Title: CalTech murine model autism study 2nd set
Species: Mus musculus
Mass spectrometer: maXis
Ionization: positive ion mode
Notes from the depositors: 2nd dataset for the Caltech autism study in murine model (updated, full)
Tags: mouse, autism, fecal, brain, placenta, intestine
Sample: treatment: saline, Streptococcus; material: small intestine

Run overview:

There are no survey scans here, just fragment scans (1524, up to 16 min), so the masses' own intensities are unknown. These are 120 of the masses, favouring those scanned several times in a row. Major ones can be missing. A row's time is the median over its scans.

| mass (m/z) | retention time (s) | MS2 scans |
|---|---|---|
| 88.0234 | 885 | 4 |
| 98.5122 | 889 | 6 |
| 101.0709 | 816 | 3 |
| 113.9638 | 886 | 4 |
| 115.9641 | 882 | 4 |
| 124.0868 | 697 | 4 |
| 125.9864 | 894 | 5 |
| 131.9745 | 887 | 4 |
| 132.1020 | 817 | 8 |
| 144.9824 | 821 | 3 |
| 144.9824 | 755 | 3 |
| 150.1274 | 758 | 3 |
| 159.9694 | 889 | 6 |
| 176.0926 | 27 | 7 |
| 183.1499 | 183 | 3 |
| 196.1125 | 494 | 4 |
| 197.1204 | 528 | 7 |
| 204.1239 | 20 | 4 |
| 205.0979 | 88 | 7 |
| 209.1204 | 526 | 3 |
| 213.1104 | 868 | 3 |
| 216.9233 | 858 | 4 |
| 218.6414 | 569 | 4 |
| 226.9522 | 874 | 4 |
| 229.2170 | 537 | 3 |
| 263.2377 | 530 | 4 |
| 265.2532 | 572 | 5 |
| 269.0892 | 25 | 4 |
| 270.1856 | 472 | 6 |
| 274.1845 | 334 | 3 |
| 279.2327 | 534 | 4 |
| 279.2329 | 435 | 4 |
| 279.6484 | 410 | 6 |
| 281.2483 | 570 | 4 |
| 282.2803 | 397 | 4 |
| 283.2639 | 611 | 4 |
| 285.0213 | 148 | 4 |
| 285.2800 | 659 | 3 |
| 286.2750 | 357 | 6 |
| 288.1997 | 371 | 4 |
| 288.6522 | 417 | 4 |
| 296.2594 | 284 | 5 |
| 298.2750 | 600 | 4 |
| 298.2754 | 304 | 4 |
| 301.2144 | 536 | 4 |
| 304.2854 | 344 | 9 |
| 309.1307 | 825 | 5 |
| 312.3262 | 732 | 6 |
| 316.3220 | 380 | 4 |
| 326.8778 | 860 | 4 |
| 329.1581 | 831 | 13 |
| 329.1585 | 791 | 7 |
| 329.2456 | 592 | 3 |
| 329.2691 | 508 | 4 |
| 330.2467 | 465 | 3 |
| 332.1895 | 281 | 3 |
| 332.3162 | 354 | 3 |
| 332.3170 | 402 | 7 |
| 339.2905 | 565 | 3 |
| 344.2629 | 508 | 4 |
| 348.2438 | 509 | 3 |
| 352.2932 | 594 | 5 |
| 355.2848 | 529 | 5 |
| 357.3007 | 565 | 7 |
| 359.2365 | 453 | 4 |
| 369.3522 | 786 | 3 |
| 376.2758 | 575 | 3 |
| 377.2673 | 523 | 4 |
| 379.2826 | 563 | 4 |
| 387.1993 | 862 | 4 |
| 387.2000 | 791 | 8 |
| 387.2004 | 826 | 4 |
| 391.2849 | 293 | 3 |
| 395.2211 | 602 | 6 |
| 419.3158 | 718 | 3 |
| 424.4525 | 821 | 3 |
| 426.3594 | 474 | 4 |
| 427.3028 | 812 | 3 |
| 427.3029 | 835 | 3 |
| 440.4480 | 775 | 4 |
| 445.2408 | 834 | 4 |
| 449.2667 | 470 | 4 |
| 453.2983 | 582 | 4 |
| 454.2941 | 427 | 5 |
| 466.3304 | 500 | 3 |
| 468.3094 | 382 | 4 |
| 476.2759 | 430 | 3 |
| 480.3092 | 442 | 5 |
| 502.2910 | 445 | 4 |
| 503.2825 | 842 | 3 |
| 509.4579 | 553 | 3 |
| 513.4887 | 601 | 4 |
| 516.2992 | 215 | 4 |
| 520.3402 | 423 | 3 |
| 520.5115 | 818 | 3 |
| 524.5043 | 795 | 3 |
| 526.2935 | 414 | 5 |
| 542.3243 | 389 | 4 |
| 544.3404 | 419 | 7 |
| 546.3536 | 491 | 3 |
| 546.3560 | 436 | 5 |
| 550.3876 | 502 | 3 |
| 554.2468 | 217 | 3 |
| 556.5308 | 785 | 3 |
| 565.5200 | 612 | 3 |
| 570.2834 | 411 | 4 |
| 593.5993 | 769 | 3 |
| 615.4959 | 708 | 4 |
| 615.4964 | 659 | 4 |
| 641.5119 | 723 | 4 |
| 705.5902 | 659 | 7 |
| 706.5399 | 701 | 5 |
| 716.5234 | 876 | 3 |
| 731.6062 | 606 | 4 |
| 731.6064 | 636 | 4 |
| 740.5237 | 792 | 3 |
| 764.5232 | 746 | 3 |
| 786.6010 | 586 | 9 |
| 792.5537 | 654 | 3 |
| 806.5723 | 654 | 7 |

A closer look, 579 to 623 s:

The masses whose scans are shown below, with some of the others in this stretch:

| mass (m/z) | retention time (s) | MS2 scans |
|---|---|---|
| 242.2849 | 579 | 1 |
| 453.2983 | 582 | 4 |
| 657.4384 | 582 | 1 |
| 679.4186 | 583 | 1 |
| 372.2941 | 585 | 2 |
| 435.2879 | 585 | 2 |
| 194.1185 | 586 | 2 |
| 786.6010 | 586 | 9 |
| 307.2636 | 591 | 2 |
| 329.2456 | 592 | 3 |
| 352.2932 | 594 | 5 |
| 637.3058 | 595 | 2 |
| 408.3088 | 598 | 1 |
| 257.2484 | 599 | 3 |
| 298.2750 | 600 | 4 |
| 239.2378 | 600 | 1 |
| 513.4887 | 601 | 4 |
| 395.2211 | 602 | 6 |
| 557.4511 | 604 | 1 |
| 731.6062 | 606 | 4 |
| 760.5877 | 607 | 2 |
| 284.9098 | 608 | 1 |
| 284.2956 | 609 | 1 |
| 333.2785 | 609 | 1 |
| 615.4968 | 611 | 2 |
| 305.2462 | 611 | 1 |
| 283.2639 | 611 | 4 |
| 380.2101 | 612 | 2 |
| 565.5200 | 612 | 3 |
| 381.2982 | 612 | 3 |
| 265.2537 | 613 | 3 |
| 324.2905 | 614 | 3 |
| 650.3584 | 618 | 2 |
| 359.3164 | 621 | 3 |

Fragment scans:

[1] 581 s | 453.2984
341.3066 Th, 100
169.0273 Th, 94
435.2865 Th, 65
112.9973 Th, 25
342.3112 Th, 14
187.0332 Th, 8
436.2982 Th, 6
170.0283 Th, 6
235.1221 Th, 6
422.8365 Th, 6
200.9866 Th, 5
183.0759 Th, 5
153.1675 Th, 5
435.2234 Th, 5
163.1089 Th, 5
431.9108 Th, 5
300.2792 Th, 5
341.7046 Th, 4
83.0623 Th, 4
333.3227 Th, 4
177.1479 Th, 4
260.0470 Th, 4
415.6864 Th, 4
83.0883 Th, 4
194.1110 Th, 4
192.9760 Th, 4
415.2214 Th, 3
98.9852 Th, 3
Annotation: [M+H]+ of C22H45O7P; probably CCCCCCCCCCCCCCCCCC(=O)OCC(O)COP(=O)(O)OC or a near isomer. A better scan would help confirm this.
Fragment ions:
  169.0273 C4H10O5P+
  341.3066 C21H41O3+ (CH5O4P lost)
  435.2865 C22H44O6P+ (H2O lost)

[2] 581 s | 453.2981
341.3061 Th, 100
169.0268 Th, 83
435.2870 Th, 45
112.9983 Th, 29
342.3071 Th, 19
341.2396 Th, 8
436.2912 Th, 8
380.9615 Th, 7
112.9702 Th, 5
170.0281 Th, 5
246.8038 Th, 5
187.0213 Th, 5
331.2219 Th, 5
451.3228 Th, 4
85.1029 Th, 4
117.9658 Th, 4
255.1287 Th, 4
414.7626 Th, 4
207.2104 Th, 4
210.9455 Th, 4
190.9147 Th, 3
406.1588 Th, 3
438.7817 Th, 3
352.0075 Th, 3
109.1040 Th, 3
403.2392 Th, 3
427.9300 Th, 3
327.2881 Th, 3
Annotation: Tentatively CCCCCCCCCCCCCCCCCC(=O)OCC(O)COP(=O)(O)OC or a related isomer (C22H45O7P, [M+H]+). A better scan would help confirm this.
Fragment ions:
  169.0268 C4H10O5P+
  341.3061 C21H41O3+ (CH5O4P lost)
  435.2870 C22H44O6P+ (H2O lost)

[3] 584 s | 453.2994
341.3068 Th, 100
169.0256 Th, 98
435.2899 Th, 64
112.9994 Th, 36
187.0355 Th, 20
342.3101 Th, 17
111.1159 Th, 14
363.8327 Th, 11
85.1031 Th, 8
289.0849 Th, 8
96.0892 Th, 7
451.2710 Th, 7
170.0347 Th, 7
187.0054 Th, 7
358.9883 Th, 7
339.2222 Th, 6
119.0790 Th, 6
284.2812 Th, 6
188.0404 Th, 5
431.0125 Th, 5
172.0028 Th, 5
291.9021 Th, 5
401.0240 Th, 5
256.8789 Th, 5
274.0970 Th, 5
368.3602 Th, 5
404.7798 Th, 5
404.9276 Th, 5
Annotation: [M+H]+ of C22H45O7P; probably CCCCCCCCCCCCCCCCCC(=O)OCC(O)COP(=O)(O)OC or a near isomer. A better scan would help confirm this.
Fragment ions:
  112.9994 CH6O4P+
  169.0256 C4H10O5P+
  341.3068 C21H41O3+ (CH5O4P lost)
  435.2899 C22H44O6P+ (H2O lost)

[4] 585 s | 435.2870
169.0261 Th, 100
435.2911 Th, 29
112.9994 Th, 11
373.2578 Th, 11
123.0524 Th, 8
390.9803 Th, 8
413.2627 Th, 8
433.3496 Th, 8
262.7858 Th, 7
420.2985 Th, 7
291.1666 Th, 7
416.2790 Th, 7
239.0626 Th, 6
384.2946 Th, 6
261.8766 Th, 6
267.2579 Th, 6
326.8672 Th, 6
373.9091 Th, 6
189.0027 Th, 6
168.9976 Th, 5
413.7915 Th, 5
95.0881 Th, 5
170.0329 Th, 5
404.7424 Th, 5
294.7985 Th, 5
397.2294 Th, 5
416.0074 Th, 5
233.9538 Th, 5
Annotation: Appears at about the same time as scan 1, and together they fit one molecule, C22H45O7P, as [M+H]+ there and [M+H-H2O]+ here. So this ion is probably C22H44O6P+.
Fragment ions:
  112.9994 CH6O4P+
  169.0261 C4H10O5P+
  435.2911 C22H44O6P+ precursor

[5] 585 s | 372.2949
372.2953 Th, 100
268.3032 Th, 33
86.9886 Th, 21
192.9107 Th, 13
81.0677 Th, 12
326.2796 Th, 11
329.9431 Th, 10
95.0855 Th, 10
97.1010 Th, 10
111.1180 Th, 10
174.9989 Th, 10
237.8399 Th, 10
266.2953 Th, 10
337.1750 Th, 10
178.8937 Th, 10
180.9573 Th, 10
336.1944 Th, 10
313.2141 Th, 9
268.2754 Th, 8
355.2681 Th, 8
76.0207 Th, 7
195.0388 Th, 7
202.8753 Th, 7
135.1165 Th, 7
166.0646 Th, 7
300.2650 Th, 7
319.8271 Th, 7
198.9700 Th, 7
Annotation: Precursor loses NH3 to 355.2681. By mass alone: 135.1165 C10H15+, 97.1010 C7H13+, 95.0855 C7H11+. Formula: undetermined. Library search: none.

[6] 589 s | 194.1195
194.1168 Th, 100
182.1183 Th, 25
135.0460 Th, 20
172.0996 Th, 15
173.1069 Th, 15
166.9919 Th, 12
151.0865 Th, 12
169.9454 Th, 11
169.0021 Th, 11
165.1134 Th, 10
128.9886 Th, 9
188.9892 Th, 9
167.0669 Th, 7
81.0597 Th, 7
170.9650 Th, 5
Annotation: Precursor loses C3H9N to 135.0460. Formula: undetermined. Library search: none.

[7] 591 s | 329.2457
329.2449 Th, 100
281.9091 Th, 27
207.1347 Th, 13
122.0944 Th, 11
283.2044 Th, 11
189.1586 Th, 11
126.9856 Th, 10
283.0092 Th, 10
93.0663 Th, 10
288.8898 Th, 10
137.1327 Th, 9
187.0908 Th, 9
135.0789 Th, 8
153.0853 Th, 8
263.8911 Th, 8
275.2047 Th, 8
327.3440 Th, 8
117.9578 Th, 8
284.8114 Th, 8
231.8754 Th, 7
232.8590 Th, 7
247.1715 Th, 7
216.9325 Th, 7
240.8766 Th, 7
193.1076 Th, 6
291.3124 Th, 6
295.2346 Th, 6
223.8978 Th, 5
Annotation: The ion is C20H34NaO2+. This ion alone may not settle the call.

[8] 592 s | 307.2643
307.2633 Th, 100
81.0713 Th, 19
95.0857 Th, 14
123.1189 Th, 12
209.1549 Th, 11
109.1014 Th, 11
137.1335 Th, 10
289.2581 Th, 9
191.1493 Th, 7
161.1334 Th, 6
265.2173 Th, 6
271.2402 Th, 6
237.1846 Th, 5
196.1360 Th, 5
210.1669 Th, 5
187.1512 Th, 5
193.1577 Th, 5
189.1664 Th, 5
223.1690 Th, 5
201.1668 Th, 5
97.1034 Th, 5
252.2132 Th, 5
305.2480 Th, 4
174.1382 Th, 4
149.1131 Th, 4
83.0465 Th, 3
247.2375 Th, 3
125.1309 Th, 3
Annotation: The ion is C20H35O2+.

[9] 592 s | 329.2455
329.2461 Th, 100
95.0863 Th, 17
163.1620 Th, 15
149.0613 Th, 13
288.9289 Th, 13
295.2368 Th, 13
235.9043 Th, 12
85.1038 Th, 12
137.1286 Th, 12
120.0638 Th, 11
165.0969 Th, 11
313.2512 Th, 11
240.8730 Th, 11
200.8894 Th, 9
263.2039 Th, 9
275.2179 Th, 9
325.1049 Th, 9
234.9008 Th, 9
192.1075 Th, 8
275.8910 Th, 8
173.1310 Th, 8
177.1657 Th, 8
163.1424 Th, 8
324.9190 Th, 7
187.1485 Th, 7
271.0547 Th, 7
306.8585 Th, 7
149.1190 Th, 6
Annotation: The ion is C20H34NaO2+. This ion alone may not settle the call.

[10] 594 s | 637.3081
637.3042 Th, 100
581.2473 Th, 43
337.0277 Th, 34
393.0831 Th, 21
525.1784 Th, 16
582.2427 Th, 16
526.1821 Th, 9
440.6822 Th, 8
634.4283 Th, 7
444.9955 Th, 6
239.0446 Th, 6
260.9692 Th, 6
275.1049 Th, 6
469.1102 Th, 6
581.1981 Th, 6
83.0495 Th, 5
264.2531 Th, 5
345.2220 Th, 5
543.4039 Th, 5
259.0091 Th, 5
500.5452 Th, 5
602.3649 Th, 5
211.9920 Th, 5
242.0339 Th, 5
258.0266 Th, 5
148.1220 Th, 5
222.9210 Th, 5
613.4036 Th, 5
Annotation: Precursor loses C4H8 to 581.2473. By mass alone: 83.0495 C5H7O+. Formula: undetermined. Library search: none.

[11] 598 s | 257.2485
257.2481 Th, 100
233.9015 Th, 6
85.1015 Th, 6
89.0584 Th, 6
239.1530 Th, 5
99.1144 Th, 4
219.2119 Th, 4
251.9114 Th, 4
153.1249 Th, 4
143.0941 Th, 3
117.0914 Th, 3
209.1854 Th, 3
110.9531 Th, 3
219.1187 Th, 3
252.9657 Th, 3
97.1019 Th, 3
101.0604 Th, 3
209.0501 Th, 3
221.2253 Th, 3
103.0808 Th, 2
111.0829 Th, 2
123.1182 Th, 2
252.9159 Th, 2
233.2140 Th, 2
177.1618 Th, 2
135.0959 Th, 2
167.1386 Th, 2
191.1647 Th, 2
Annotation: Tentative composition C16H33O2+. Possibly formed in the source.

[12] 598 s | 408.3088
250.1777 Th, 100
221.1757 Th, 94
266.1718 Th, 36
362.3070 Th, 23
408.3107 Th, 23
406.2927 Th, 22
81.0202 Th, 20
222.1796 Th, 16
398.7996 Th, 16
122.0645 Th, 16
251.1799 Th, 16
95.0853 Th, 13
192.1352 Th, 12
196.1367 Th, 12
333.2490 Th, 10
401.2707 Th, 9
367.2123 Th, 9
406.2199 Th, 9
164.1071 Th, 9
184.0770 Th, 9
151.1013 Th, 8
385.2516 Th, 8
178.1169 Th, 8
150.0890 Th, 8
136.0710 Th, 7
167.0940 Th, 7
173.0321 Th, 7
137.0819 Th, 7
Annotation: By mass alone: 95.0853 C7H11+. Formula: undetermined. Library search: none.

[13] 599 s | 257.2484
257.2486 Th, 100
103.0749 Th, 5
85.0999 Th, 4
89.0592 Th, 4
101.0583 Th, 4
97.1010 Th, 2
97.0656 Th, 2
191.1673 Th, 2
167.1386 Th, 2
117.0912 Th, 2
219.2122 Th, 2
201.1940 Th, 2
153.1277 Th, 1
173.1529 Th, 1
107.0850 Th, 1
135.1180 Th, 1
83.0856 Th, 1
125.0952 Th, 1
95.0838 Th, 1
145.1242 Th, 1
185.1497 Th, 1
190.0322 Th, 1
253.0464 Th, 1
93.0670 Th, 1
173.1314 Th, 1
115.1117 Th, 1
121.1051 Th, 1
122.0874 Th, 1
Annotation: The ion is C16H33O2+. Possibly formed in the source.

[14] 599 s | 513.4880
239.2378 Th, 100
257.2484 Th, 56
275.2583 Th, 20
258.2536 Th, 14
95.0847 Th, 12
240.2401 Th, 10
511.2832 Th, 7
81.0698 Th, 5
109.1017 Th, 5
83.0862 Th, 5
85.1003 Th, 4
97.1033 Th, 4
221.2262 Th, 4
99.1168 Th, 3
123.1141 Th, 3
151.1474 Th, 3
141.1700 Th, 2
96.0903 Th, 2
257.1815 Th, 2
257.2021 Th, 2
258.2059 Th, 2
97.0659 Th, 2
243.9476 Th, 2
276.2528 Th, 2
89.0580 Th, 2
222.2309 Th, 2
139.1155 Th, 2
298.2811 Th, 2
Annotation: The ion is C32H65O4+.
Fragment ions:
  81.0698 C6H9+
  83.0862 C6H11+
  109.1017 C8H13+
  221.2262 C16H29+
  239.2378 C16H31O+
  257.2484 C16H33O2+
  275.2583 C16H35O3+

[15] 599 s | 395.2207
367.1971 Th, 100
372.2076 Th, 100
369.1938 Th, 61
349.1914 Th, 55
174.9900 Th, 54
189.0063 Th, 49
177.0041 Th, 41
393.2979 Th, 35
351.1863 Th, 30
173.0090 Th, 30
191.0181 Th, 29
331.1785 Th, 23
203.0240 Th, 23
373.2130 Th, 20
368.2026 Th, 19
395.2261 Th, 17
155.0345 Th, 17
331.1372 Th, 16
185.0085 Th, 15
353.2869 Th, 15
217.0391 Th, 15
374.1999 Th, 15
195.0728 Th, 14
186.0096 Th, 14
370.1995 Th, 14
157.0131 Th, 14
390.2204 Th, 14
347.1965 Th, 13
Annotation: Likely iron adduct ion: FeC17H38N3O2Na+.

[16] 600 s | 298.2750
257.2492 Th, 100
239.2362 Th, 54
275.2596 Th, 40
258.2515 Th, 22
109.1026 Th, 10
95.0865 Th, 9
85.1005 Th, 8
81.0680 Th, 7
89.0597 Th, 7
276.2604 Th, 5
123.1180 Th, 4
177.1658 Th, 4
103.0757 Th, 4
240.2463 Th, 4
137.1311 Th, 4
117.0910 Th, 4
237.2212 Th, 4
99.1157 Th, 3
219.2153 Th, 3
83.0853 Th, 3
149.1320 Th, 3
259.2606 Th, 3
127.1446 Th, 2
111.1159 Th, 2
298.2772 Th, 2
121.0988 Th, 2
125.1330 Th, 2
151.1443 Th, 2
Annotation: The ion is C18H36NO2+. A better scan would help confirm this.

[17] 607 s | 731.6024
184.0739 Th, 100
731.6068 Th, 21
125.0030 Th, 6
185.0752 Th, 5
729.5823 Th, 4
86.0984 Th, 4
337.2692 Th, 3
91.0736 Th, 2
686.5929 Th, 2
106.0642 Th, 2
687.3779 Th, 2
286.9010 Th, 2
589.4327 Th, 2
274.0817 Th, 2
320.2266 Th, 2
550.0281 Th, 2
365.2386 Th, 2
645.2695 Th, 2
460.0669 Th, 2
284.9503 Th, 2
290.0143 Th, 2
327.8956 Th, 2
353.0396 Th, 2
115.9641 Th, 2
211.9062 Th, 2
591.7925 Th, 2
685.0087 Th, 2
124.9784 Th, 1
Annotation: The ion is C41H84N2O6P+. Likely class: Sphingolipids.
Fragment ions:
  184.0739 C5H15NO4P+
  731.6068 C41H84N2O6P+ precursor

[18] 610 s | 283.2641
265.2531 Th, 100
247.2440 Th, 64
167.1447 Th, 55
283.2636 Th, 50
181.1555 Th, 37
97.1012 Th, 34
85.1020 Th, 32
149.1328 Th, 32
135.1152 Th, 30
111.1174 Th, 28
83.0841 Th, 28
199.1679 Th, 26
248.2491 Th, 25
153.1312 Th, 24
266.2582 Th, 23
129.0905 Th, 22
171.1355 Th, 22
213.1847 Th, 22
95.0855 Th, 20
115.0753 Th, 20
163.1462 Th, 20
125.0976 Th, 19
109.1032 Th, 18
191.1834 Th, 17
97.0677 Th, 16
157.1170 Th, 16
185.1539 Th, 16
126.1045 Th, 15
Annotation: The ion is C18H35O2+. A better scan would help confirm this.

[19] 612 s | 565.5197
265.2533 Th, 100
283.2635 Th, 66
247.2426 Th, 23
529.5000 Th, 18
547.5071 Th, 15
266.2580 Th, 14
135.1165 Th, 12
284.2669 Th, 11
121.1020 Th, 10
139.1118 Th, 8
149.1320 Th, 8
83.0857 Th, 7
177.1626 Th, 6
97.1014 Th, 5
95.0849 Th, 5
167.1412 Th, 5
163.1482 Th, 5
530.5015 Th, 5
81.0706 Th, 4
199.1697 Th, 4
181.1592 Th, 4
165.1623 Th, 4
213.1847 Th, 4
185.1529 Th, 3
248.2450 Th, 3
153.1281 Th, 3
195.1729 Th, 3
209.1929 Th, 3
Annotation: The ion is C36H69O4+. Likely class: Fatty Acyls.
Fragment ions:
  81.0706 C6H9+
  83.0857 C6H11+
  95.0849 C7H11+
  97.1014 C7H13+
  121.1020 C9H13+
  135.1165 C10H15+
  139.1118 C9H15O+
  149.1320 C11H17+
  163.1482 C12H19+
  181.1592 C12H21O+
  199.1697 C12H23O2+
  247.2426 C18H31+
  265.2533 C18H33O+
  283.2635 C18H35O2+
  529.5000 C36H65O2+ (2 H2O lost)
  547.5071 C36H67O3+ (H2O lost)

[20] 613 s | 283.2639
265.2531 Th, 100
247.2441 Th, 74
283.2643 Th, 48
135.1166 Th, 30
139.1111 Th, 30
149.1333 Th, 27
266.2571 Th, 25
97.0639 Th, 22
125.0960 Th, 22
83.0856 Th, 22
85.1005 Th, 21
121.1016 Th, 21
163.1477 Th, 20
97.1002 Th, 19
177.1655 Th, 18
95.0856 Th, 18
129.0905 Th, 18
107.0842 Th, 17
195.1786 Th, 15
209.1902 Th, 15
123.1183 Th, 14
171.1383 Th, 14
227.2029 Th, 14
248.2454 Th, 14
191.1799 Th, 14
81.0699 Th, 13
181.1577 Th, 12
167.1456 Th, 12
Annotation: The ion is C18H35O2+. A better scan would help confirm this.
Fragment ions:
  81.0699 C6H9+
  83.0856 C6H11+
  85.1005 C6H13+ (C12H22O2 lost)
  95.0856 C7H11+ (C11H24O2 lost)
  121.1016 C9H13+
  125.0960 C8H13O+ (C10H22O lost)
  129.0905 C7H13O2+ (C11H22 lost)
  135.1166 C10H15+
  139.1111 C9H15O+ (C9H20O lost)
  149.1333 C11H17+
  171.1383 C10H19O2+ (C8H16 lost)
  209.1902 C14H25O+ (C4H10O lost)
  265.2531 C18H33O+ (H2O lost)
  283.2643 C18H35O2+ precursor

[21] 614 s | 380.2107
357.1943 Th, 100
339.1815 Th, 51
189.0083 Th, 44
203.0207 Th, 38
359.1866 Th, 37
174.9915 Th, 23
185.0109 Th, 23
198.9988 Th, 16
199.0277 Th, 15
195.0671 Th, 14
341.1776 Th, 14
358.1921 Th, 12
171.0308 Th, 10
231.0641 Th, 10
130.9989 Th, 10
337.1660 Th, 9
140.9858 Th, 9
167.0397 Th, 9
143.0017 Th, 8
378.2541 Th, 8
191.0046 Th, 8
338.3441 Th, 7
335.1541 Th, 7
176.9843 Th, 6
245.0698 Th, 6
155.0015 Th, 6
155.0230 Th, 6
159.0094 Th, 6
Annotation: Reads as metal adduct ion.

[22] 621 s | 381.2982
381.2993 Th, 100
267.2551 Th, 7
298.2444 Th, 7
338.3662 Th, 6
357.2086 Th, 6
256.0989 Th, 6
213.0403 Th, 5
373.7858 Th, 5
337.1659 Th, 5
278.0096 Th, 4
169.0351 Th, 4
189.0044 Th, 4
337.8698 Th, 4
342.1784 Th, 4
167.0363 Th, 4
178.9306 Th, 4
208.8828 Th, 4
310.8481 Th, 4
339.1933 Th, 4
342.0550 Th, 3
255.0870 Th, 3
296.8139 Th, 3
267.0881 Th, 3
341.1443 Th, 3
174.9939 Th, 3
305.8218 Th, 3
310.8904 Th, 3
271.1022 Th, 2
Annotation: The ion is C21H42NaO4+. This ion alone may not settle the call.

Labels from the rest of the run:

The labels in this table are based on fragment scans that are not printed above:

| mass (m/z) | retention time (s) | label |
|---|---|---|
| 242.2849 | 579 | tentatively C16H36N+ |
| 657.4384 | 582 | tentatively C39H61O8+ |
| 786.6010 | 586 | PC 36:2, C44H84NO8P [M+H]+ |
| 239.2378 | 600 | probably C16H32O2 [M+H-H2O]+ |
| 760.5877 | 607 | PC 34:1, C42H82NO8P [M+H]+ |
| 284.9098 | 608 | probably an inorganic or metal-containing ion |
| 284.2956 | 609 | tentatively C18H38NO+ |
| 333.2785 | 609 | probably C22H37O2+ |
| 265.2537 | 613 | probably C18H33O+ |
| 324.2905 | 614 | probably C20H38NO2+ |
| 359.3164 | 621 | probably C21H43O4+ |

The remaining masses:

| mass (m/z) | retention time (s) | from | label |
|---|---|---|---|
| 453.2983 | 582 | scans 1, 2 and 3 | likely CCCCCCCCCCCCCCCCCC(=O)OCC(O)COP(=O)(O)OC or an isomer, C22H45O7P [M+H]+ |
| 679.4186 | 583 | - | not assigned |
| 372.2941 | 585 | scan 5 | not assigned |
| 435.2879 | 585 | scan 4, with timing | probably [M+H-H2O]+ of the molecule that gives 453.2983 (likely CCCCCCCCCCCCCCCCCC(=O)OCC(O)COP(=O)(O)OC or an isomer) |
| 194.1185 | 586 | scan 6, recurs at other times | not assigned (perhaps background, or a peak's tail) |
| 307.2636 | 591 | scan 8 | probably C20H35O2+ |
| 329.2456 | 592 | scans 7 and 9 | probably C20H34NaO2+ |
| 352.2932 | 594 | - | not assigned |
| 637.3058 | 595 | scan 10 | not assigned |
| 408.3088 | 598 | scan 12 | not assigned |
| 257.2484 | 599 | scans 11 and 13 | tentatively C16H33O2+ |
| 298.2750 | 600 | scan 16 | probably C18H36NO2+ |
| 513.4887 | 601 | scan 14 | C32H65O4+ |
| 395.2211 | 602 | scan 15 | probably an iron adduct ion |
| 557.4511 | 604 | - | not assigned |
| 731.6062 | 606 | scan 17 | C41H84N2O6P+ |
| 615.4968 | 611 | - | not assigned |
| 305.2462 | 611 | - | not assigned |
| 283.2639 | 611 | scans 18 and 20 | probably C18H35O2+ |
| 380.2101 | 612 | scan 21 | probably a metal adduct ion |
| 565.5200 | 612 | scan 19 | C36H69O4+ |
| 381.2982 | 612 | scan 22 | probably C21H42NaO4+ |
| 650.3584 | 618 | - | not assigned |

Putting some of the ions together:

- At 582 s, 2 masses probably come from one molecule, likely CCCCCCCCCCCCCCCCCC(=O)OCC(O)COP(=O)(O)OC or an isomer (C22H45O7P): 453.2983 [M+H]+ and 435.2879 [M+H-H2O]+.